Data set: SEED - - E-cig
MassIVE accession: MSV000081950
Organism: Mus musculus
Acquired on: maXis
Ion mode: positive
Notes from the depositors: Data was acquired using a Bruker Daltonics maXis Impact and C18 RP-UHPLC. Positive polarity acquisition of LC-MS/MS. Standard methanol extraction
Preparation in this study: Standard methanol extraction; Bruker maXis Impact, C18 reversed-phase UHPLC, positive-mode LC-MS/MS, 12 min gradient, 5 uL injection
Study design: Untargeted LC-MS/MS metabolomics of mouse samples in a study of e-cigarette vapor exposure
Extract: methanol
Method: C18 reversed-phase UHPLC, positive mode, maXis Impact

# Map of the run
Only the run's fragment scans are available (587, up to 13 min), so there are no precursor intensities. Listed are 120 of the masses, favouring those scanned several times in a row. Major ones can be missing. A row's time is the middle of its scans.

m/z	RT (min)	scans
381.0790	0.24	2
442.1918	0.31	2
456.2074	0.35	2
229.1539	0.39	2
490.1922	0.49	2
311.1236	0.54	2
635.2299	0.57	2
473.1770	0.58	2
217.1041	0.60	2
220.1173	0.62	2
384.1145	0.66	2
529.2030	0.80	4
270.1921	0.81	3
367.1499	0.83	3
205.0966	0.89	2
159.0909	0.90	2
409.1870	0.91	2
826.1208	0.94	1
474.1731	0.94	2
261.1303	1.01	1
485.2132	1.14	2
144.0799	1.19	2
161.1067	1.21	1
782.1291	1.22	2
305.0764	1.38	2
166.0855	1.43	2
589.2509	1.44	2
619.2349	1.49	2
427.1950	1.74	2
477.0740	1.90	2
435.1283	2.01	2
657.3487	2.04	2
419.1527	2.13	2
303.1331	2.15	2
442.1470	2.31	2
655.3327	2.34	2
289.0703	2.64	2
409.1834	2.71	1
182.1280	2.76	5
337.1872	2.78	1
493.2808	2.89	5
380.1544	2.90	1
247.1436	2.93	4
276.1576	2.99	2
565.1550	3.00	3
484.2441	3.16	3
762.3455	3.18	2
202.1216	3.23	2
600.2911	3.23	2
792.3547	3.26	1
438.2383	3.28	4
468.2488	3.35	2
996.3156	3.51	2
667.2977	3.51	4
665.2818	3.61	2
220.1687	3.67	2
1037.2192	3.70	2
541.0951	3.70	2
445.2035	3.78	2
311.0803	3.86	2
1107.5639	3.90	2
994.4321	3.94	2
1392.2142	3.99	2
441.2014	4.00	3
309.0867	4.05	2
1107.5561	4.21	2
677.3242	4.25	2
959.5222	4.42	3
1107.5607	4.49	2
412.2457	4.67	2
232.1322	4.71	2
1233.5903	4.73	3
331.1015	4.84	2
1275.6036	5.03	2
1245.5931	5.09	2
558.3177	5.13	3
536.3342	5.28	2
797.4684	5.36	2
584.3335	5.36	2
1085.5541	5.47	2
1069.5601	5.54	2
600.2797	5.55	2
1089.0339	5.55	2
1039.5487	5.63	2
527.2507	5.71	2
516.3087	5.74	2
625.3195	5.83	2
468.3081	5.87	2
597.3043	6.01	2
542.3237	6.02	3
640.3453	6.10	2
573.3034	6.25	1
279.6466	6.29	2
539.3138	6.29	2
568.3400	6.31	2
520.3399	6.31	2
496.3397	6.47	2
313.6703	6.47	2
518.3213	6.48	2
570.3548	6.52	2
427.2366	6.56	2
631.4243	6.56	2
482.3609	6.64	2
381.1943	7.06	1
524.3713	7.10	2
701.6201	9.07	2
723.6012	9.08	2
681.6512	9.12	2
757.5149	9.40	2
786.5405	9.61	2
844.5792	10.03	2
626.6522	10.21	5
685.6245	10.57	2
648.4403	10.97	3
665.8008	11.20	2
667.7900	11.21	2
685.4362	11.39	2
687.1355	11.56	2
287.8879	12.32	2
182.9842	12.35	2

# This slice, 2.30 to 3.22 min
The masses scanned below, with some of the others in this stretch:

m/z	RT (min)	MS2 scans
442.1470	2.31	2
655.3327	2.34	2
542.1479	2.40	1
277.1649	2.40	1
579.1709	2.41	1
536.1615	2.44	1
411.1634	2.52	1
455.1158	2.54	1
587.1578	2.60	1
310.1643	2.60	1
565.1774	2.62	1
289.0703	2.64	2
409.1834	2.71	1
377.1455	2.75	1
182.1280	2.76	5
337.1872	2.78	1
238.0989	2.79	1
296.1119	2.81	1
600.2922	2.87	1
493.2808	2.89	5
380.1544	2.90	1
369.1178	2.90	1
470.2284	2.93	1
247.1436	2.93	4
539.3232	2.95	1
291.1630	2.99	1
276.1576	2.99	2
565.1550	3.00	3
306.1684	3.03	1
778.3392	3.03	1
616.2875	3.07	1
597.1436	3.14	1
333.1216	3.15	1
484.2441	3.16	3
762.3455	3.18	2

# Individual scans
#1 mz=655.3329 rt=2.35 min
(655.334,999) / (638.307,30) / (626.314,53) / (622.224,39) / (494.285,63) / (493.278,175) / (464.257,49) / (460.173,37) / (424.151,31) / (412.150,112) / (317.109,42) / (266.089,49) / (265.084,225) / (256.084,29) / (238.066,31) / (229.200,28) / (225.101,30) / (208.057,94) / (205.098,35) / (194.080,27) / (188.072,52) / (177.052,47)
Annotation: Neutral losses: C6H10O5 to 493.278. No confident formula. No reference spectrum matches.

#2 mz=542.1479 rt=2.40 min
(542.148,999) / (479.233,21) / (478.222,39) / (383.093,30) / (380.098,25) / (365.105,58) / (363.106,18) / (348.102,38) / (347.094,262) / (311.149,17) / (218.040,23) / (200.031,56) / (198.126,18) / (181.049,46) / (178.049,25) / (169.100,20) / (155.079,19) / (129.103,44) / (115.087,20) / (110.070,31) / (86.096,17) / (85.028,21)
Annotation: Ion formula probably C21H29NNaO14+.
Assigned peaks: 85.028 C4H5O2+; 86.096 C5H12N+; 169.100 C13H13+; 178.049 C9H8NO3+; 181.049 C9H9O4+; 198.126 C14H16N+; 200.031 C9H7NNaO3+; 218.040 C9H9NNaO4+; 348.102 C15H19NNaO7+ loss of C6H10O7; 363.106 C18H19O8+; 542.148 precursor

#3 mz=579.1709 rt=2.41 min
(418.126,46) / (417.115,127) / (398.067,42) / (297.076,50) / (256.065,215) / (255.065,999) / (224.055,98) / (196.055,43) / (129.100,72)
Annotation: Neutral losses: C6H10O5 to 417.115, C12H20O10 to 255.065. No confident formula. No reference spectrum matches.

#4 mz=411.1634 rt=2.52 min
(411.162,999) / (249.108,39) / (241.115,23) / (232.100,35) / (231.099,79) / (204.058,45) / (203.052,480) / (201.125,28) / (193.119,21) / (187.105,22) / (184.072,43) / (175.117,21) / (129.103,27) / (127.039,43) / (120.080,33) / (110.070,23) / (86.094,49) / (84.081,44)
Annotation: Likely formula C18H28O9 ([M+Na]+, ion C18H28NaO9+).
Assigned peaks: 127.039 C6H7O3+; 193.119 C10H18NaO2+; 203.052 C6H12NaO6+; 231.099 C12H16NaO3+ loss of C6H12O6; 249.108 C12H18NaO4+ loss of C6H10O5; 411.162 precursor

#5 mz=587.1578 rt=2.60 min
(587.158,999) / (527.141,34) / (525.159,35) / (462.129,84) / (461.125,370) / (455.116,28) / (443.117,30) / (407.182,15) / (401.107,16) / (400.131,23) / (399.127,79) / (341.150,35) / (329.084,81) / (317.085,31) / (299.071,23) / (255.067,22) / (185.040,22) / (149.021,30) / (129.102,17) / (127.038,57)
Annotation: [M+Na]+ of C23H32O16; a weak lead is Cc1occc(=O)c1OC1OC(COC(=O)CC(C)(O)CC(=O)O)C(O)C(O)C1OC1OCC(O)(CO)C1O or something close to it. Class: Saccharolipids.
Assigned peaks: 127.038 C6H7O3+; 149.021 C6H6NaO3+; 185.040 C6H10NaO5+; 299.071 C11H16NaO8+; 317.085 C13H17O9+; 399.127 C18H23O10+ loss of C5H9NaO6; 401.107 C17H21O11+ loss of C6H11NaO5; 443.117 C19H23O12+ loss of C4H9NaO4; 587.158 precursor

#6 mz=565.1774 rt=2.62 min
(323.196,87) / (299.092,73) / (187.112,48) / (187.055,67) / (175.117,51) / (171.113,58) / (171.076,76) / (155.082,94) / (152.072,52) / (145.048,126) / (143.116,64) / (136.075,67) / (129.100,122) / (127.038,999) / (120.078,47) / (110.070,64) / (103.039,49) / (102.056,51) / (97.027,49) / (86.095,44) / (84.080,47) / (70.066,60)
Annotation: Appears at about the same time as scan 5, and together they fit one molecule, C23H32O16, as [M+Na]+ there and [M+H]+ here. From this scan alone: Small ions: 136.075 C8H10NO+, 70.066 C4H8N+. No confident formula. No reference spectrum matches.

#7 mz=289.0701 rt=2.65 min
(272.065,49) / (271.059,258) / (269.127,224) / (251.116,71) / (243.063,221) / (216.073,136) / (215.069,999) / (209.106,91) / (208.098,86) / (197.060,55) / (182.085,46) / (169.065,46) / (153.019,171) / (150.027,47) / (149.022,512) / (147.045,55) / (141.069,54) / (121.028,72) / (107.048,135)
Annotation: [M+H]+ of C15H12O6; a weak lead is Dihydrokaempferol, O=C1c2c(O)cc(O)cc2OC(c2ccc(O)cc2)C1O or something close to it.
Assigned peaks: 107.048 C7H7O+ loss of C8H6O5; 121.028 C7H5O2+ loss of C8H8O4; 141.069 C11H9+ loss of C4H4O6; 149.022 C8H5O3+ loss of C7H8O3; 197.060 C13H9O2+ loss of C2H4O4; 215.069 C13H11O3+ loss of C2H2O3; 243.063 C14H11O4+ loss of CH2O2; 271.059 C15H11O5+ loss of H2O

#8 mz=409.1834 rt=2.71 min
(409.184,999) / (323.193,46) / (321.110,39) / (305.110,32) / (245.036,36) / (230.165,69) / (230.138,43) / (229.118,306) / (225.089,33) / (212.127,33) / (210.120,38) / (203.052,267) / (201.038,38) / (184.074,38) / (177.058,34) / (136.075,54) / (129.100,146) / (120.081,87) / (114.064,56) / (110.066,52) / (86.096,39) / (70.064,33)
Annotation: Neutral losses: C6H12O6 to 229.118. Small ions: 120.081 C8H10N+, 86.096 C5H12N+, 70.064 C4H8N+. Possible markers: 120.081 (phenylalanine immonium). No confident formula. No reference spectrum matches.

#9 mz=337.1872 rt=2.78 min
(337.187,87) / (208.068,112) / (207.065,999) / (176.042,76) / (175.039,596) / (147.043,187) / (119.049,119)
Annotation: [M+H]+ of C16H24N4O4; best candidate, uncertain: Sinapoylagmatine, COc1cc(C=CC(=O)NCCCCN=C(N)N)cc(OC)c1O. Class: Cinnamic acids and derivatives.
Assigned peaks: 119.049 C8H7O+; 147.043 C9H7O2+ loss of C7H18N4O2; 175.039 C10H7O3+ loss of C6H18N4O; 207.065 C11H11O4+ loss of C5H14N4; 337.187 precursor
Candidates for C16H24N4O4 [M+H]+, with the chance of each: Sinapoylagmatine, COc1cc(C=CC(=O)NCCCCN=C(N)N)cc(OC)c1O 66%; something else 34%

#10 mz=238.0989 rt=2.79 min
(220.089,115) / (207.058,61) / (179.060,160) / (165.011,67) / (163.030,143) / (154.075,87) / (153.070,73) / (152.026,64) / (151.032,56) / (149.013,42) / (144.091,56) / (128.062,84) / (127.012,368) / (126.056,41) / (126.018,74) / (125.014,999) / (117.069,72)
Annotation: The ion is C13H17ClNO+. This scan alone may not settle the call.
Assigned peaks: 117.069 C9H9+ loss of C4H8ClNO; 125.014 C7H6Cl+ loss of C6H11NO; 152.026 C8H7ClN+ loss of C5H10O; 163.030 C10H8Cl+ loss of C3H9NO; 179.060 C11H12Cl+ loss of C2H5NO

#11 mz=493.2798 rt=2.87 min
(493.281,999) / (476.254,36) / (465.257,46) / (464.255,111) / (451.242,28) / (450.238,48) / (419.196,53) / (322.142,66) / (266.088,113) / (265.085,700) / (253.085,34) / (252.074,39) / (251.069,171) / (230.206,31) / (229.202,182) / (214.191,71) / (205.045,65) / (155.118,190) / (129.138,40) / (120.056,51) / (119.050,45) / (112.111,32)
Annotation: [M+H]+ of C28H36N4O4; a weak lead is O=C1C2c3cc(ccc3OC2c2ccc(O)cc2)C2CC(O)=NCCCN1CCCCNCCCN2 or something close to it.
Assigned peaks: 112.111 C7H14N+; 129.138 C7H17N2+; 155.118 C8H15N2O+; 214.191 C11H24N3O+; 229.202 C11H25N4O+; 251.069 C16H11O3+; 253.085 C16H13O3+; 265.085 C17H13O3+; 322.142 C20H20NO3+ loss of C8H17N3O; 419.196 C25H27N2O4+ loss of C3H10N2; 450.238 C26H32N3O4+ loss of C2H5N; 476.254 C28H34N3O4+ loss of NH3; 493.281 precursor
Candidates for C28H36N4O4 [M+H]+, with the chance of each: O=C1C2c3cc(ccc3OC2c2ccc(O)cc2)C2CC(O)=NCCCN1CCCCNCCCN2 35%; O=C1CC2NCCCNCCCCN(CCCN1)C(=O)C=Cc1ccc(O)c(c1)Oc1ccc2cc1 12%; O=C1CC2NCCCNCCCCN(CCCN1)C(=O)C1c3c(cccc32)OC1c1ccc(O)cc1 11%; O=C1CC2NCCCCNCCCN(CCCN1)C(=O)C1c3cc2ccc3OC1c1ccc(O)cc1 6%; something else 36%

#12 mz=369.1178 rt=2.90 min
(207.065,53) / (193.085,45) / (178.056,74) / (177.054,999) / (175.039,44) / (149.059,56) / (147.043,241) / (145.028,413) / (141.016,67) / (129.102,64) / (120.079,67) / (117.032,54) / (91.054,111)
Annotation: [M+H]+ of C17H20O9; probably 4-Feruloylquinic acid, COc1cc(C=CC(=O)OC2C(O)CC(O)(C(=O)O)CC2O)ccc1O or a near isomer.
Assigned peaks: 91.054 C7H7+; 117.032 C8H5O+; 145.028 C9H5O2+; 147.043 C9H7O2+; 149.059 C9H9O2+; 175.039 C10H7O3+ loss of C7H14O6; 177.054 C10H9O3+ loss of C7H12O6; 193.085 C11H13O3+ loss of C6H8O6; 207.065 C11H11O4+ loss of C6H10O5

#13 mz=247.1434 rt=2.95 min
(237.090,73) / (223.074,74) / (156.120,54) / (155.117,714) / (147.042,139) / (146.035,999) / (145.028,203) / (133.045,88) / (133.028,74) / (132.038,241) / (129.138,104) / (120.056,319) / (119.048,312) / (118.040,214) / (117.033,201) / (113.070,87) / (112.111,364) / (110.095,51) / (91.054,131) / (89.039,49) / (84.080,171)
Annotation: Ranked ion formulas (unconfirmed): C14H19N2O2+, score 0.53. Assuming C14H19N2O2+: assigned product ions: 155.117 C8H15N2O+, 145.028 C9H5O2+, 133.028 C8H5O2+, 119.048 C8H7O+, 117.033 C8H5O+, 113.070 C5H9N2O+, 112.111 C7H14N+, 110.095 C7H12N+, 91.054 C7H7+, 89.039 C7H5+, 84.080 C5H10N+. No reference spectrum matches.

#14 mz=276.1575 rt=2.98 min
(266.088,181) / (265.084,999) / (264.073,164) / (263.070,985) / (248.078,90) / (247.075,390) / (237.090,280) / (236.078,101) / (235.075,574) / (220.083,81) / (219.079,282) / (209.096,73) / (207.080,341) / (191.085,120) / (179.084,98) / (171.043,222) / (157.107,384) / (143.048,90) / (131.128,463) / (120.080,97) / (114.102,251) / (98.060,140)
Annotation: Small ions: 131.128 C5H15N4+, 120.080 C8H10N+, 98.060 C5H8NO+. No confident formula. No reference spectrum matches.

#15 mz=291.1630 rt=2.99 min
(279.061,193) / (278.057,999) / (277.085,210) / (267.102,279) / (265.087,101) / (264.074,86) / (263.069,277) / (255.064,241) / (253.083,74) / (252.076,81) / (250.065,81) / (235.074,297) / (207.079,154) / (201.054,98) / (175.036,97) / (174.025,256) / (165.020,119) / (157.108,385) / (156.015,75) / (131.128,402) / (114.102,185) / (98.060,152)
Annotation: Small ions: 131.128 C5H15N4+. No confident formula. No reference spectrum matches.

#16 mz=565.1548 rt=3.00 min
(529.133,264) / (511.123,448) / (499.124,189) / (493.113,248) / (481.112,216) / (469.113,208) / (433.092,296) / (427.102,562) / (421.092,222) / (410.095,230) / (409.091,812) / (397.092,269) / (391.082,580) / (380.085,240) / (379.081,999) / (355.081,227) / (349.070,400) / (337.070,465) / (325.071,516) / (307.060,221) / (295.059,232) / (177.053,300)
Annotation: The ion is C26H29O14+. Class: Flavonoids.
Assigned peaks: 177.053 C10H9O3+; 295.059 C17H11O5+; 307.060 C18H11O5+; 325.071 C18H13O6+; 337.070 C19H13O6+; 355.081 C19H15O7+; 397.092 C21H17O8+ loss of C5H12O6; 421.092 C23H17O8+; 427.102 C22H19O9+ loss of C4H10O5; 433.092 C24H17O8+; 469.113 C24H21O10+; 481.112 C25H21O10+; 493.113 C26H21O10+; 499.124 C25H23O11+; 511.123 C26H23O11+ loss of 3 H2O; 529.133 C26H25O12+ loss of 2 H2O

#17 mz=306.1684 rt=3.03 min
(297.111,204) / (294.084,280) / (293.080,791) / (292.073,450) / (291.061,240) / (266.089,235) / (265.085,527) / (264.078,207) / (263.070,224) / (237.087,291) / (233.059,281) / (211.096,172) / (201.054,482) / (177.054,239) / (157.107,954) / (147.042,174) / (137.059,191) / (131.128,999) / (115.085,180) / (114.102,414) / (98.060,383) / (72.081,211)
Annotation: Small ions: 131.128 C5H15N4+, 115.085 C5H11N2O+, 98.060 C5H8NO+, 72.081 C4H10N+. No confident formula. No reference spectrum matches.

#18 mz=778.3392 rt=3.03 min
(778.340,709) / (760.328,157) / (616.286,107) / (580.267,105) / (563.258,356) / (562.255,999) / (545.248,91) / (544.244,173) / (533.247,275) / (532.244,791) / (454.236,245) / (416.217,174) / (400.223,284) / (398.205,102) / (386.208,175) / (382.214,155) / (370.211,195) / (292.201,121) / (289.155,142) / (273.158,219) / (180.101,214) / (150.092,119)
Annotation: Neutral losses: H2O to 760.328, C6H10O5 to 616.286. No confident formula. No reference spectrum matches.

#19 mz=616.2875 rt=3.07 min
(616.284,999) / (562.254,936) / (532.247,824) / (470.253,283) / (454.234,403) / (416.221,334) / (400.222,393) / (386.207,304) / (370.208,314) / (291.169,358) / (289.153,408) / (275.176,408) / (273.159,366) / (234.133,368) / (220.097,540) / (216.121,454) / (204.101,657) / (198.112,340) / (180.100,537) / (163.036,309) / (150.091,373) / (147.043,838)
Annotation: Neutral losses: 3 H2O to 562.254, C6H10O5 to 454.234. Ranked ion formulas (unconfirmed): C29H47NO11P+, score 0.76. If right, neutral C29H46NO11P, [M+H]+. Assuming C29H47NO11P+: fragment formulas: 562.254 C29H41NO8P+, 532.247 C28H39NO7P+, 470.253 C27H36NO6+, 454.234 C23H37NO6P+, 416.221 C27H30NO3+, 291.169 C14H28O4P+, 289.153 C14H26O4P+, 273.159 C14H26O3P+, 234.133 C10H20NO5+, 220.097 C12H14NO3+, 216.121 C10H18NO4+, 204.101 C12H14NO2+, 198.112 C10H16NO3+, 180.100 C10H14NO2+, 150.091 C9H12NO+, 147.043 C9H7O2+. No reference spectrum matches.

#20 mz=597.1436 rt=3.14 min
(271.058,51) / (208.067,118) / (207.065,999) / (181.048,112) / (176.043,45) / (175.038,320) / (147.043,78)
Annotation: Ion formula probably C26H29O16+.
Assigned peaks: 147.043 C9H7O2+; 175.038 C10H7O3+; 181.048 C9H9O4+; 207.065 C11H11O4+; 271.058 C15H11O5+

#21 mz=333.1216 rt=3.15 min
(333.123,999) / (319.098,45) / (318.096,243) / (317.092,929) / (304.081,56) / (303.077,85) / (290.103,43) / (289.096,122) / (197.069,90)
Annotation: Likely formula C20H16N2O3 ([M+H]+, ion C20H17N2O3+).
Assigned peaks: 197.069 C12H9N2O+ loss of C8H8O2; 289.096 C18H13N2O2+ loss of C2H4O; 303.077 C18H11N2O3+ loss of C2H6; 317.092 C19H13N2O3+ loss of CH4; 333.123 precursor

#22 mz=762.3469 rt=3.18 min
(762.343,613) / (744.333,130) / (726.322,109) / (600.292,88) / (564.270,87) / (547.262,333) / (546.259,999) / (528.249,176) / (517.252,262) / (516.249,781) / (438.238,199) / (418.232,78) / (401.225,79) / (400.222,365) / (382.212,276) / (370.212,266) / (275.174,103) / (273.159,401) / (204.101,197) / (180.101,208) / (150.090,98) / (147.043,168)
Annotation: Ion formula probably C37H52N3O14+.
Assigned peaks: 147.043 C9H7O2+; 150.090 C9H12NO+; 180.101 C10H14NO2+; 204.101 C12H14NO2+; 273.159 C16H21N2O2+; 275.174 C16H23N2O2+; 370.212 C21H28N3O3+; 418.232 C22H32N3O5+; 438.238 C25H32N3O4+; 726.322 C37H48N3O12+ loss of 2 H2O; 744.333 C37H50N3O13+ loss of H2O; 762.343 precursor

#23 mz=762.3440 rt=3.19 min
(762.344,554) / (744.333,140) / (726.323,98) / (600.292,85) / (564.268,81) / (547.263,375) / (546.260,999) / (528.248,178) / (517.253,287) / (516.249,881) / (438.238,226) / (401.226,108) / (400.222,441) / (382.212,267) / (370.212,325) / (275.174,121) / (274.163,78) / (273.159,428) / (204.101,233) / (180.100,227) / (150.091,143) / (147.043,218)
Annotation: Ion formula probably C37H52N3O14+.
Assigned peaks: 147.043 C9H7O2+; 150.091 C9H12NO+; 180.100 C10H14NO2+; 204.101 C12H14NO2+; 273.159 C16H21N2O2+; 275.174 C16H23N2O2+; 438.238 C25H32N3O4+; 726.323 C37H48N3O12+ loss of 2 H2O; 744.333 C37H50N3O13+ loss of H2O; 762.344 precursor

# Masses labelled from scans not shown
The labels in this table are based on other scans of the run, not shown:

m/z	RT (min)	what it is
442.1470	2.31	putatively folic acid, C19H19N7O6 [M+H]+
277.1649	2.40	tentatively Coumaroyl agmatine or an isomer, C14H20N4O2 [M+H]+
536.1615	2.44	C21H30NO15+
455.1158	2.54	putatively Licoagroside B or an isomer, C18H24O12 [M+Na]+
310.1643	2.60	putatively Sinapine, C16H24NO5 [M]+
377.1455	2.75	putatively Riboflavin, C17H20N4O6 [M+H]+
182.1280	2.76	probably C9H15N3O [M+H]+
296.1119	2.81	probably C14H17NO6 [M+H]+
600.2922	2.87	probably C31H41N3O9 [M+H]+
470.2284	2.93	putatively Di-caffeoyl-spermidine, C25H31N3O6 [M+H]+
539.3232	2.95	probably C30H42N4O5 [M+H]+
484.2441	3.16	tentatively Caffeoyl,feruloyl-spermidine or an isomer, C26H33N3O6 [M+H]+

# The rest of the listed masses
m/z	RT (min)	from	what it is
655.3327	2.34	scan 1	no label
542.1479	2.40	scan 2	tentatively C21H29NNaO14+
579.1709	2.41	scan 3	no label
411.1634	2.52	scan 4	probably C18H28O9 [M+Na]+
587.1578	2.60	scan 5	tentatively Cc1occc(=O)c1OC1OC(COC(=O)CC(C)(O)CC(=O)O)C(O)C(O)C1OC1OCC(O)(CO)C1O or an isomer, C23H32O16 [M+Na]+
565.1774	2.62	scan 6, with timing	probably [M+H]+ of the molecule that gives 587.1578 (C23H32O16)
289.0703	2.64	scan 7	tentatively Dihydrokaempferol or an isomer, C15H12O6 [M+H]+
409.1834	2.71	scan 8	no label
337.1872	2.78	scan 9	tentatively Sinapoylagmatine, C16H24N4O4 [M+H]+
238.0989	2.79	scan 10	probably C13H17ClNO+
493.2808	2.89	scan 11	tentatively O=C1C2c3cc(ccc3OC2c2ccc(O)cc2)C2CC(O)=NCCCN1CCCCNCCCN2 or an isomer, C28H36N4O4 [M+H]+
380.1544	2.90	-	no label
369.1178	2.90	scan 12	likely 4-Feruloylquinic acid or an isomer, C17H20O9 [M+H]+
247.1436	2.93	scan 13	no label
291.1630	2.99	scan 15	no label
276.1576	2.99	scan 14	no label
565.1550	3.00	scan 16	C26H29O14+
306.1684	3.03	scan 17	no label
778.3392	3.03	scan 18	no label
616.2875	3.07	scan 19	no label
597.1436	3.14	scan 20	tentatively C26H29O16+
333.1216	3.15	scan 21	probably C20H16N2O3 [M+H]+
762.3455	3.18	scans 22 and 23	tentatively C37H52N3O14+

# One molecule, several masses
- At 2.60 min, 2 masses probably come from one molecule, tentatively Cc1occc(=O)c1OC1OC(COC(=O)CC(C)(O)CC(=O)O)C(O)C(O)C1OC1OCC(O)(CO)C1O or an isomer (C23H32O16): 587.1578 [M+Na]+ and 565.1774 [M+H]+.